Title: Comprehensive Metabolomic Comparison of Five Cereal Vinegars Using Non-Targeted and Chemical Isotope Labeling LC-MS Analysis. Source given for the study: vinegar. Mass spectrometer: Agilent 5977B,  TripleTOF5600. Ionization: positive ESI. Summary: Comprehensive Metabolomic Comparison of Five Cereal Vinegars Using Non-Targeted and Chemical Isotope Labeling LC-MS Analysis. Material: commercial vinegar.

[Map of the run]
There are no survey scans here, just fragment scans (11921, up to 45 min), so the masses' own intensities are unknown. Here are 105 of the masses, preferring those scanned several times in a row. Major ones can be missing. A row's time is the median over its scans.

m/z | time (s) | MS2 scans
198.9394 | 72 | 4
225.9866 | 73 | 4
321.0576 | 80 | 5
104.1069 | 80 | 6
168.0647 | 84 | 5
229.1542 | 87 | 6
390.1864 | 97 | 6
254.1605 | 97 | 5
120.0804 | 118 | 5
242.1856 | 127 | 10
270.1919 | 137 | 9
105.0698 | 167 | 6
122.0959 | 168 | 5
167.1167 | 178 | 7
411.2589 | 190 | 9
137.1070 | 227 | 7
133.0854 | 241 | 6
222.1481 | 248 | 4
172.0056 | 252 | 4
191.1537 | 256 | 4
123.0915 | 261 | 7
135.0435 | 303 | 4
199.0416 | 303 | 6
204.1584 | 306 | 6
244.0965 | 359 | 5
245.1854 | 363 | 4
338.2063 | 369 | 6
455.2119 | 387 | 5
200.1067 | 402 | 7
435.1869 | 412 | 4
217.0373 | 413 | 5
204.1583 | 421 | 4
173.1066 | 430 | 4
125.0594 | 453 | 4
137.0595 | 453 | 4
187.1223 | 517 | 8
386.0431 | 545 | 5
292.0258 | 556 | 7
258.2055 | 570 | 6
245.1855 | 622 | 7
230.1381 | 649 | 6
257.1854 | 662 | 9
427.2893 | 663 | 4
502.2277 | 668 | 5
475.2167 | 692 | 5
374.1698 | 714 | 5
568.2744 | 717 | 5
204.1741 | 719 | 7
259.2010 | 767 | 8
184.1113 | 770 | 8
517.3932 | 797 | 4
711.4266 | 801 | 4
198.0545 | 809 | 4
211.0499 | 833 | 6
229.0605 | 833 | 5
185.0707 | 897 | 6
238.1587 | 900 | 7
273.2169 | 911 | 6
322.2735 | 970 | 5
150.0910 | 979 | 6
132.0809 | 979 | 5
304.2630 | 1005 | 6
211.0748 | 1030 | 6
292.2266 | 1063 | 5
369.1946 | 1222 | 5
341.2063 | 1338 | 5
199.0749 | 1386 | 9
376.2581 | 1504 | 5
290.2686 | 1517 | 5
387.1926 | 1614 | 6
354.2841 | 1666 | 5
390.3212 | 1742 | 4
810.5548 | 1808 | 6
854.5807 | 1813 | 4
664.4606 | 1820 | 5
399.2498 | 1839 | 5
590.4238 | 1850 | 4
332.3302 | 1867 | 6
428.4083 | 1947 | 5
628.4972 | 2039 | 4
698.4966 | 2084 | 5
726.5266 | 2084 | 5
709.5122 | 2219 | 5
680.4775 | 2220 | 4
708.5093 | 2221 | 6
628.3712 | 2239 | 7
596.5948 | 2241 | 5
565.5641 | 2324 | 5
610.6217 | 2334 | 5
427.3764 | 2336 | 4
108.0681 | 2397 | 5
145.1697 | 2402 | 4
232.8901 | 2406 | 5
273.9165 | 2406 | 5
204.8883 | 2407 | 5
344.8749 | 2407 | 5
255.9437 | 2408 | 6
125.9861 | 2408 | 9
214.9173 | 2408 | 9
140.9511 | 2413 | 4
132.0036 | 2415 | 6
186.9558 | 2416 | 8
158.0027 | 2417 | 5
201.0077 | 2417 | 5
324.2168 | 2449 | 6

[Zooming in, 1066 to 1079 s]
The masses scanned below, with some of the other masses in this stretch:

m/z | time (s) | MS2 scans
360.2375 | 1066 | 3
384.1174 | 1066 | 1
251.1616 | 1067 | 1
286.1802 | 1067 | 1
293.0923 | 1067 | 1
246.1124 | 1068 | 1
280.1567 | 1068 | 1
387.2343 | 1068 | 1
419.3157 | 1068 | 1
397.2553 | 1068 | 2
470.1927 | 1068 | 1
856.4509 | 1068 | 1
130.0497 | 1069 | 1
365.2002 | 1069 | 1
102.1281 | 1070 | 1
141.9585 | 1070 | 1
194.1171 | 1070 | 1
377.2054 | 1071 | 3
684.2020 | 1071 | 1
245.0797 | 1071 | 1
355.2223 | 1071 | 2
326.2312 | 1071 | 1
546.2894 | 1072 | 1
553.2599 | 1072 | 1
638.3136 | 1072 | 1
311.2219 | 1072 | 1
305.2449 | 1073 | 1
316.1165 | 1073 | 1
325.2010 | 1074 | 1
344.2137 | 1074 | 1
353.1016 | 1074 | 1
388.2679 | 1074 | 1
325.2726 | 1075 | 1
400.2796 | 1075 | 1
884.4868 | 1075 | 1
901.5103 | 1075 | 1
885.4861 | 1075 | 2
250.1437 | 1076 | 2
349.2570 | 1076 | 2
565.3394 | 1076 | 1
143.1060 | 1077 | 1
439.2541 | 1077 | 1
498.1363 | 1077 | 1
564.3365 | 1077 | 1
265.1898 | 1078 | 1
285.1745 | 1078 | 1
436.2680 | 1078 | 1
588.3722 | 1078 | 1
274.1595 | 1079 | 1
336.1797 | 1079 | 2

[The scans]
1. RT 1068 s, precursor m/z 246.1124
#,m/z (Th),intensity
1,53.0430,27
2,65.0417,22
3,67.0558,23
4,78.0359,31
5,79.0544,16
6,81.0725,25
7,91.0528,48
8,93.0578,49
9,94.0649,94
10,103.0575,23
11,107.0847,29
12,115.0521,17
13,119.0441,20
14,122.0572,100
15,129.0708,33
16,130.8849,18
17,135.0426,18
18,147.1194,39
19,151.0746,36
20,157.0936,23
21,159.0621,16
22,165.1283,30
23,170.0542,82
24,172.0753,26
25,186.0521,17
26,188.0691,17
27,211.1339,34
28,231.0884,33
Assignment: Tentative composition C14H16NO3+. Some main peaks are unassigned, so the spectrum may be mixed.

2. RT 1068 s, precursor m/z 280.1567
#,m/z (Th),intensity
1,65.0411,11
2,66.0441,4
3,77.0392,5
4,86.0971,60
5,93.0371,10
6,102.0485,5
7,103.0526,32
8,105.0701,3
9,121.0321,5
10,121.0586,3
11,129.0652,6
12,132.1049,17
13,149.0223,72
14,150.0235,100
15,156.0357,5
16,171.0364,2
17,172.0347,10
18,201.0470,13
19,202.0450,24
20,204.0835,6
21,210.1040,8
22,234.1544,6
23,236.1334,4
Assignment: Small ions: 86.0971 C5H12N+, 77.0392 C6H5+. Formula: undetermined. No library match.

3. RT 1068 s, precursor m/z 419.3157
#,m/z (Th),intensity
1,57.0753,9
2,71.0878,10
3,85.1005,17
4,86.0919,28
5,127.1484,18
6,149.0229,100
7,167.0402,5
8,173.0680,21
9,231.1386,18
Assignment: Likely formula C26H42O4 ([M+H]+, ion C26H43O4+). Estimated probability 0.85.
Possible structures for C26H42O4 [M+H]+ (probability): Diisononyl phthalate, CC(C)CCCCCCOC(=O)c1ccccc1C(=O)OCCCCCCC(C)C (0.13); Octyl decyl phthalate, CCCCCCCCCCOC(=O)c1ccccc1C(=O)OCCCCCCCC (0.05); Dinonyl phthalate, CCCCCCCCCOC(=O)c1ccccc1C(=O)OCCCCCCCCC (0.03); other (0.79)
Peak assignments: m/z 85.1005 C6H13+; m/z 127.1484 C9H19+; m/z 149.0229 C8H5O3+; m/z 231.1386 C15H19O2+

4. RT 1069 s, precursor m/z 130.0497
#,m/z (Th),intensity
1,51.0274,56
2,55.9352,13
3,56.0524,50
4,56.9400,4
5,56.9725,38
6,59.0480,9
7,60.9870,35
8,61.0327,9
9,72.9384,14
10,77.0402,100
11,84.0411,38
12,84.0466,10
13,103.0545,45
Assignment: Ion formula C5H8NO3+; adduct and structure open. Some main peaks are unassigned, so the spectrum may be mixed.

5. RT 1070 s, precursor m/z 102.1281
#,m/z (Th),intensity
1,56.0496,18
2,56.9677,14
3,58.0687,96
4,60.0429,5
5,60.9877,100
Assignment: Tentative composition C6H16N+. This spectrum alone may not be enough to confirm it. Some main peaks are unassigned, so the spectrum may be mixed.

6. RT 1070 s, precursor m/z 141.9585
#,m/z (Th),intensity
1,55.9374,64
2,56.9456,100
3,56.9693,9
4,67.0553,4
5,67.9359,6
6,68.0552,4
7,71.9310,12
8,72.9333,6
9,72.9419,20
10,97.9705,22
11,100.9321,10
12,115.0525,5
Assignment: Likely inorganic or metal-containing ion. Estimated probability 0.80.

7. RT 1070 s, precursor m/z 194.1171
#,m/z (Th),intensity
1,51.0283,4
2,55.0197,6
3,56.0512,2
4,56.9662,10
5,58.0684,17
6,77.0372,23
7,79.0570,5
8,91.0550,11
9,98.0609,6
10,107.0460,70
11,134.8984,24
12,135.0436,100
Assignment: Tentative composition C11H16NO2+. This spectrum alone may not be enough to confirm it.

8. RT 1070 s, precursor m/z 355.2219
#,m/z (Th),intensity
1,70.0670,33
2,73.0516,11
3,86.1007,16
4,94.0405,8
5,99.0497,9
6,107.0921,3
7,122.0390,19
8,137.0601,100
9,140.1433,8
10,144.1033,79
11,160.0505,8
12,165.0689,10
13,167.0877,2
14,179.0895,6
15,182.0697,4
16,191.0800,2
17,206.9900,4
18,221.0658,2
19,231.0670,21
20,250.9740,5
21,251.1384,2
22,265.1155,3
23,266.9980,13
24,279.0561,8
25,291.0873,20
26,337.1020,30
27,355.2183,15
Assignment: Tentative composition C18H31N2O5+. This scan alone may not settle the call.

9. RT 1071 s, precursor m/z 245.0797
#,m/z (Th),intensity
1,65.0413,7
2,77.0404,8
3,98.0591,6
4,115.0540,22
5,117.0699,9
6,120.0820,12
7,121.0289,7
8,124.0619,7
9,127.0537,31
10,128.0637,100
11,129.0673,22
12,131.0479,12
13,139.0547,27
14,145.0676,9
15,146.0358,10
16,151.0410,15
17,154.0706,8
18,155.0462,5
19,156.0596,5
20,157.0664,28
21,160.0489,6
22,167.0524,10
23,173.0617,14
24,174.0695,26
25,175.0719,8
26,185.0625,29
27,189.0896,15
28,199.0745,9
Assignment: Small ions: 127.0537 C10H7+, 117.0699 C9H9+, 115.0540 C9H7+. Formula: undetermined. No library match.

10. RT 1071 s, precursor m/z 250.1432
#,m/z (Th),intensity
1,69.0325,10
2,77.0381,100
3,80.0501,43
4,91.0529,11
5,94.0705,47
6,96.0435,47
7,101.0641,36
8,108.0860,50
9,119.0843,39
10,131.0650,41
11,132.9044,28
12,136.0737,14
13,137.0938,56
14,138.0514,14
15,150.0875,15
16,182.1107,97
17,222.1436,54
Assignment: Small ions: 80.0501 C5H6N+, 77.0381 C6H5+. Formula: undetermined. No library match.

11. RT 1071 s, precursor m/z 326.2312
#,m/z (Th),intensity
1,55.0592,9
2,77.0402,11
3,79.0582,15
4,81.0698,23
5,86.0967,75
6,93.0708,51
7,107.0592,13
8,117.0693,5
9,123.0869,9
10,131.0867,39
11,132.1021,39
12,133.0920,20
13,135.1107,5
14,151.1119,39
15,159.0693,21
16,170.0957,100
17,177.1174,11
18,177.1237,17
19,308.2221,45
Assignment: Likely formula C18H31NO4 ([M+H]+, ion C18H32NO4+). Estimated probability 0.87.
Possible structures for C18H31NO4 [M+H]+ (probability): N-<9,10-dihydrojasmonoyl>-(S)-isoleucine, CCCCCC1C(=O)CCC1CC(=O)NC(C(=O)O)C(C)CC (0.42); CCC=CCC1C(O)CCC1CC(=O)NC(CC(C)C)C(=O)O (in silico) (0.04); other (0.54)
Peak assignments: m/z 81.0698 C6H9+; m/z 86.0967 C5H12N+; m/z 93.0708 C7H9+; m/z 117.0693 C9H9+; m/z 131.0867 C10H11+; m/z 132.1021 C6H14NO2+; m/z 151.1119 C10H15O+; m/z 170.0957 C12H12N+; m/z 308.2221 C18H30NO3+

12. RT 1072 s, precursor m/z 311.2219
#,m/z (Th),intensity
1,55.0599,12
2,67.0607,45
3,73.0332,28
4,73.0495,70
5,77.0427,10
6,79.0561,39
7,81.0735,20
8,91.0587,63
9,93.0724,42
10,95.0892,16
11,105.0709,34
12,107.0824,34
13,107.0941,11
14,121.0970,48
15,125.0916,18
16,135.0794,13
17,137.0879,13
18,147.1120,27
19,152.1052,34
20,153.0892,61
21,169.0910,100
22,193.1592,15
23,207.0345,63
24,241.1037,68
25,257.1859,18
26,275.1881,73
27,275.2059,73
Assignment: Tentative composition C18H31O4+. This scan alone may not settle the call. Some main peaks are unassigned, so the spectrum may be mixed.

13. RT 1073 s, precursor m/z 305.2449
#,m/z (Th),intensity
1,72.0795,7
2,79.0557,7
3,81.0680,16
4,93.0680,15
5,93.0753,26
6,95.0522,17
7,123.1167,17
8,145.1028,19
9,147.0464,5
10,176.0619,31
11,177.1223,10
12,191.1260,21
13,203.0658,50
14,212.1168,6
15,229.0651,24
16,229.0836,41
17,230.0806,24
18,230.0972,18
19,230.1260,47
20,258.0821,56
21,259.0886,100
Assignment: Tentative composition C20H33O2+. This scan alone may not settle the call. Some main peaks are unassigned, so the spectrum may be mixed.

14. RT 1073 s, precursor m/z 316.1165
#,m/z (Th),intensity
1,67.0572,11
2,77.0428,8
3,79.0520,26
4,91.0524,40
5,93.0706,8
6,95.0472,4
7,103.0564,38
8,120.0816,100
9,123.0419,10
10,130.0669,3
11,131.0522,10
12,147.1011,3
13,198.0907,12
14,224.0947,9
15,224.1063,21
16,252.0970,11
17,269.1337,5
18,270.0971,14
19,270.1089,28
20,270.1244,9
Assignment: Ion formula C17H18NO5+; adduct and structure open. This scan alone may not settle the call.

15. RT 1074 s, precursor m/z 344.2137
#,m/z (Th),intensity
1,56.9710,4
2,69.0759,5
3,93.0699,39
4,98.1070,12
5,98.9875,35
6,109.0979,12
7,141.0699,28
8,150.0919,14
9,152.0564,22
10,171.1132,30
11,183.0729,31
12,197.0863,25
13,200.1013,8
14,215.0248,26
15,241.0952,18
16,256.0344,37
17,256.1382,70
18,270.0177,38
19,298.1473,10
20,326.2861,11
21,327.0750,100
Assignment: Small ions: 141.0699 C11H9+, 93.0699 C7H9+. Formula: undetermined. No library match.

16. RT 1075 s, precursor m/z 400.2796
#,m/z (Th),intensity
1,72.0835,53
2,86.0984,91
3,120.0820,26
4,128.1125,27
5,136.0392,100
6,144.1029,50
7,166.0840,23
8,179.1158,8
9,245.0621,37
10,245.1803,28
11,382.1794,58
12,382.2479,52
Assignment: Tentative composition C20H38N3O5+. This scan alone may not settle the call.

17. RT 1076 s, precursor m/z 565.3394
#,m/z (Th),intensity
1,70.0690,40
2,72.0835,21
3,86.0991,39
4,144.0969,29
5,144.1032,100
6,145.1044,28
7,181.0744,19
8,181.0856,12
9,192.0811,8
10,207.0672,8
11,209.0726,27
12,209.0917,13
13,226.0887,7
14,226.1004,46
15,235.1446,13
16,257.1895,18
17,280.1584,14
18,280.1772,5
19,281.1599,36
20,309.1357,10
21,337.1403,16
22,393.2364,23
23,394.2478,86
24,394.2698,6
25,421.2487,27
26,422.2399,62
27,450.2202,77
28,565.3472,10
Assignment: Likely formula C28H45N5O7 ([M+H]+, ion C28H46N5O7+). What was isolated is the M+1 isotope of that ion. Estimated probability 0.81.

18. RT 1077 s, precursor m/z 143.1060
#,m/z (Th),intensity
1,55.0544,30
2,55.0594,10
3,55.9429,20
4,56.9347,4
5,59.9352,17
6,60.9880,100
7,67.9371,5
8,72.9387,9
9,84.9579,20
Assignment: Tentative composition C8H15O2+. Some main peaks are unassigned, so the spectrum may be mixed.

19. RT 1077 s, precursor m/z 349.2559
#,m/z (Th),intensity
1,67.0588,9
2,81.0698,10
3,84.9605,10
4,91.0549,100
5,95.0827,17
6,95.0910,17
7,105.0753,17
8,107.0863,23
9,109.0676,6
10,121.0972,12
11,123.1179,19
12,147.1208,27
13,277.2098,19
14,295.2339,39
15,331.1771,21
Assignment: Small ions: 123.1179 C9H15+, 107.0863 C8H11+, 91.0549 C7H7+, 81.0698 C6H9+. Formula: undetermined. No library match.

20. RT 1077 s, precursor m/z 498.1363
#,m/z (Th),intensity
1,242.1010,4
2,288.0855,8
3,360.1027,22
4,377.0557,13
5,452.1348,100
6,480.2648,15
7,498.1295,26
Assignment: Losses from the precursor: CH2O2 to 452.1348. Formula candidates: C23H25NNaO10+, score 0.30. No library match.

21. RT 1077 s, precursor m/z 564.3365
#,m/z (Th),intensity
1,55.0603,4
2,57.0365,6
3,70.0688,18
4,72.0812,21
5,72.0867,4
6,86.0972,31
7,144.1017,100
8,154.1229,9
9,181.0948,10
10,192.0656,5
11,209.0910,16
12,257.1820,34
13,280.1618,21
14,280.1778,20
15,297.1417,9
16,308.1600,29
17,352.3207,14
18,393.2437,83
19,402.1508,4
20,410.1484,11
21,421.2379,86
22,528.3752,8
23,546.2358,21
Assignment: Likely formula C28H45N5O7 ([M+H]+, ion C28H46N5O7+). Estimated probability 0.89. Class: Polypeptides.
Peak assignments: m/z 72.0812 C4H10N+; m/z 86.0972 C5H12N+; m/z 144.1017 C7H14NO2+; m/z 154.1229 C9H16NO+; m/z 192.0656 C10H10NO3+; m/z 280.1618 C9H22N5O5+; m/z 280.1778 C13H22N5O2+; m/z 297.1417 C9H21N4O7+; m/z 308.1600 C15H22N3O4+; m/z 352.3207 C22H42NO2+

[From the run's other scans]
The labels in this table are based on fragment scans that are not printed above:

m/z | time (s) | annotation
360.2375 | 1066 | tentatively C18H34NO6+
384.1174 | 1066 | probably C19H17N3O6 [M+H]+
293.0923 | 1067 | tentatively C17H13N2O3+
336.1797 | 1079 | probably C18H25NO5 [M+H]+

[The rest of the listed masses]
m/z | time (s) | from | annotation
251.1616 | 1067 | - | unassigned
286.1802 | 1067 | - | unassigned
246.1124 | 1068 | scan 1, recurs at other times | tentatively C14H16NO3+ (the spectrum may be mixed) (perhaps background, or a peak's tail)
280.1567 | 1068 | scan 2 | unassigned
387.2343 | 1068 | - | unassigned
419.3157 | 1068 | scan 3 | probably C26H42O4 [M+H]+
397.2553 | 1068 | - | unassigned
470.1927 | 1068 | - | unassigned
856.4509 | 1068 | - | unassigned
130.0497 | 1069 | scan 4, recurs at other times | probably C5H8NO3+ (the spectrum may be mixed) (perhaps background, or a peak's tail)
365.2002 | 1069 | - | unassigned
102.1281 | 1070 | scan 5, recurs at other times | tentatively C6H16N+ (the spectrum may be mixed) (perhaps background, or a peak's tail)
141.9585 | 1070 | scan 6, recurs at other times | probably an inorganic or metal-containing ion (perhaps background, or a peak's tail)
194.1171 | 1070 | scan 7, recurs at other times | tentatively C11H16NO2+ (perhaps background, or a peak's tail)
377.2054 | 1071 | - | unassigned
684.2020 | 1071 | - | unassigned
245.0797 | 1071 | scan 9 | unassigned
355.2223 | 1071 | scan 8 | tentatively C18H31N2O5+
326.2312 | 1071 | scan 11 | probably C18H31NO4 [M+H]+
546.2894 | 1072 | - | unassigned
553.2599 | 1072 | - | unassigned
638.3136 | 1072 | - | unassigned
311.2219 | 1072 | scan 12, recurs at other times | tentatively C18H31O4+ (the spectrum may be mixed) (perhaps background, or a peak's tail)
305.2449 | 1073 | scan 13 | tentatively C20H33O2+ (the spectrum may be mixed)
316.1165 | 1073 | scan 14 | probably C17H18NO5+
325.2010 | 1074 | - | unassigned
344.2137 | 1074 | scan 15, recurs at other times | unassigned (perhaps background, or a peak's tail)
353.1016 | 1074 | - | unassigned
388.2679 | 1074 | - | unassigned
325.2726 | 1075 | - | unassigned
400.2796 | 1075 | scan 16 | tentatively C20H38N3O5+
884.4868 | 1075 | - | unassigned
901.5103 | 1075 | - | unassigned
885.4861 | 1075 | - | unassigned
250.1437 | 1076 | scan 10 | unassigned
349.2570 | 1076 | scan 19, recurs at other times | unassigned (perhaps background, or a peak's tail)
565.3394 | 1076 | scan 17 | perhaps an isotope peak of C28H46N5O7+
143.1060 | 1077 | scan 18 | tentatively C8H15O2+ (the spectrum may be mixed)
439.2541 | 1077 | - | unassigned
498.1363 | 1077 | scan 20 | unassigned
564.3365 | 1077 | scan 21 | probably C28H45N5O7 [M+H]+
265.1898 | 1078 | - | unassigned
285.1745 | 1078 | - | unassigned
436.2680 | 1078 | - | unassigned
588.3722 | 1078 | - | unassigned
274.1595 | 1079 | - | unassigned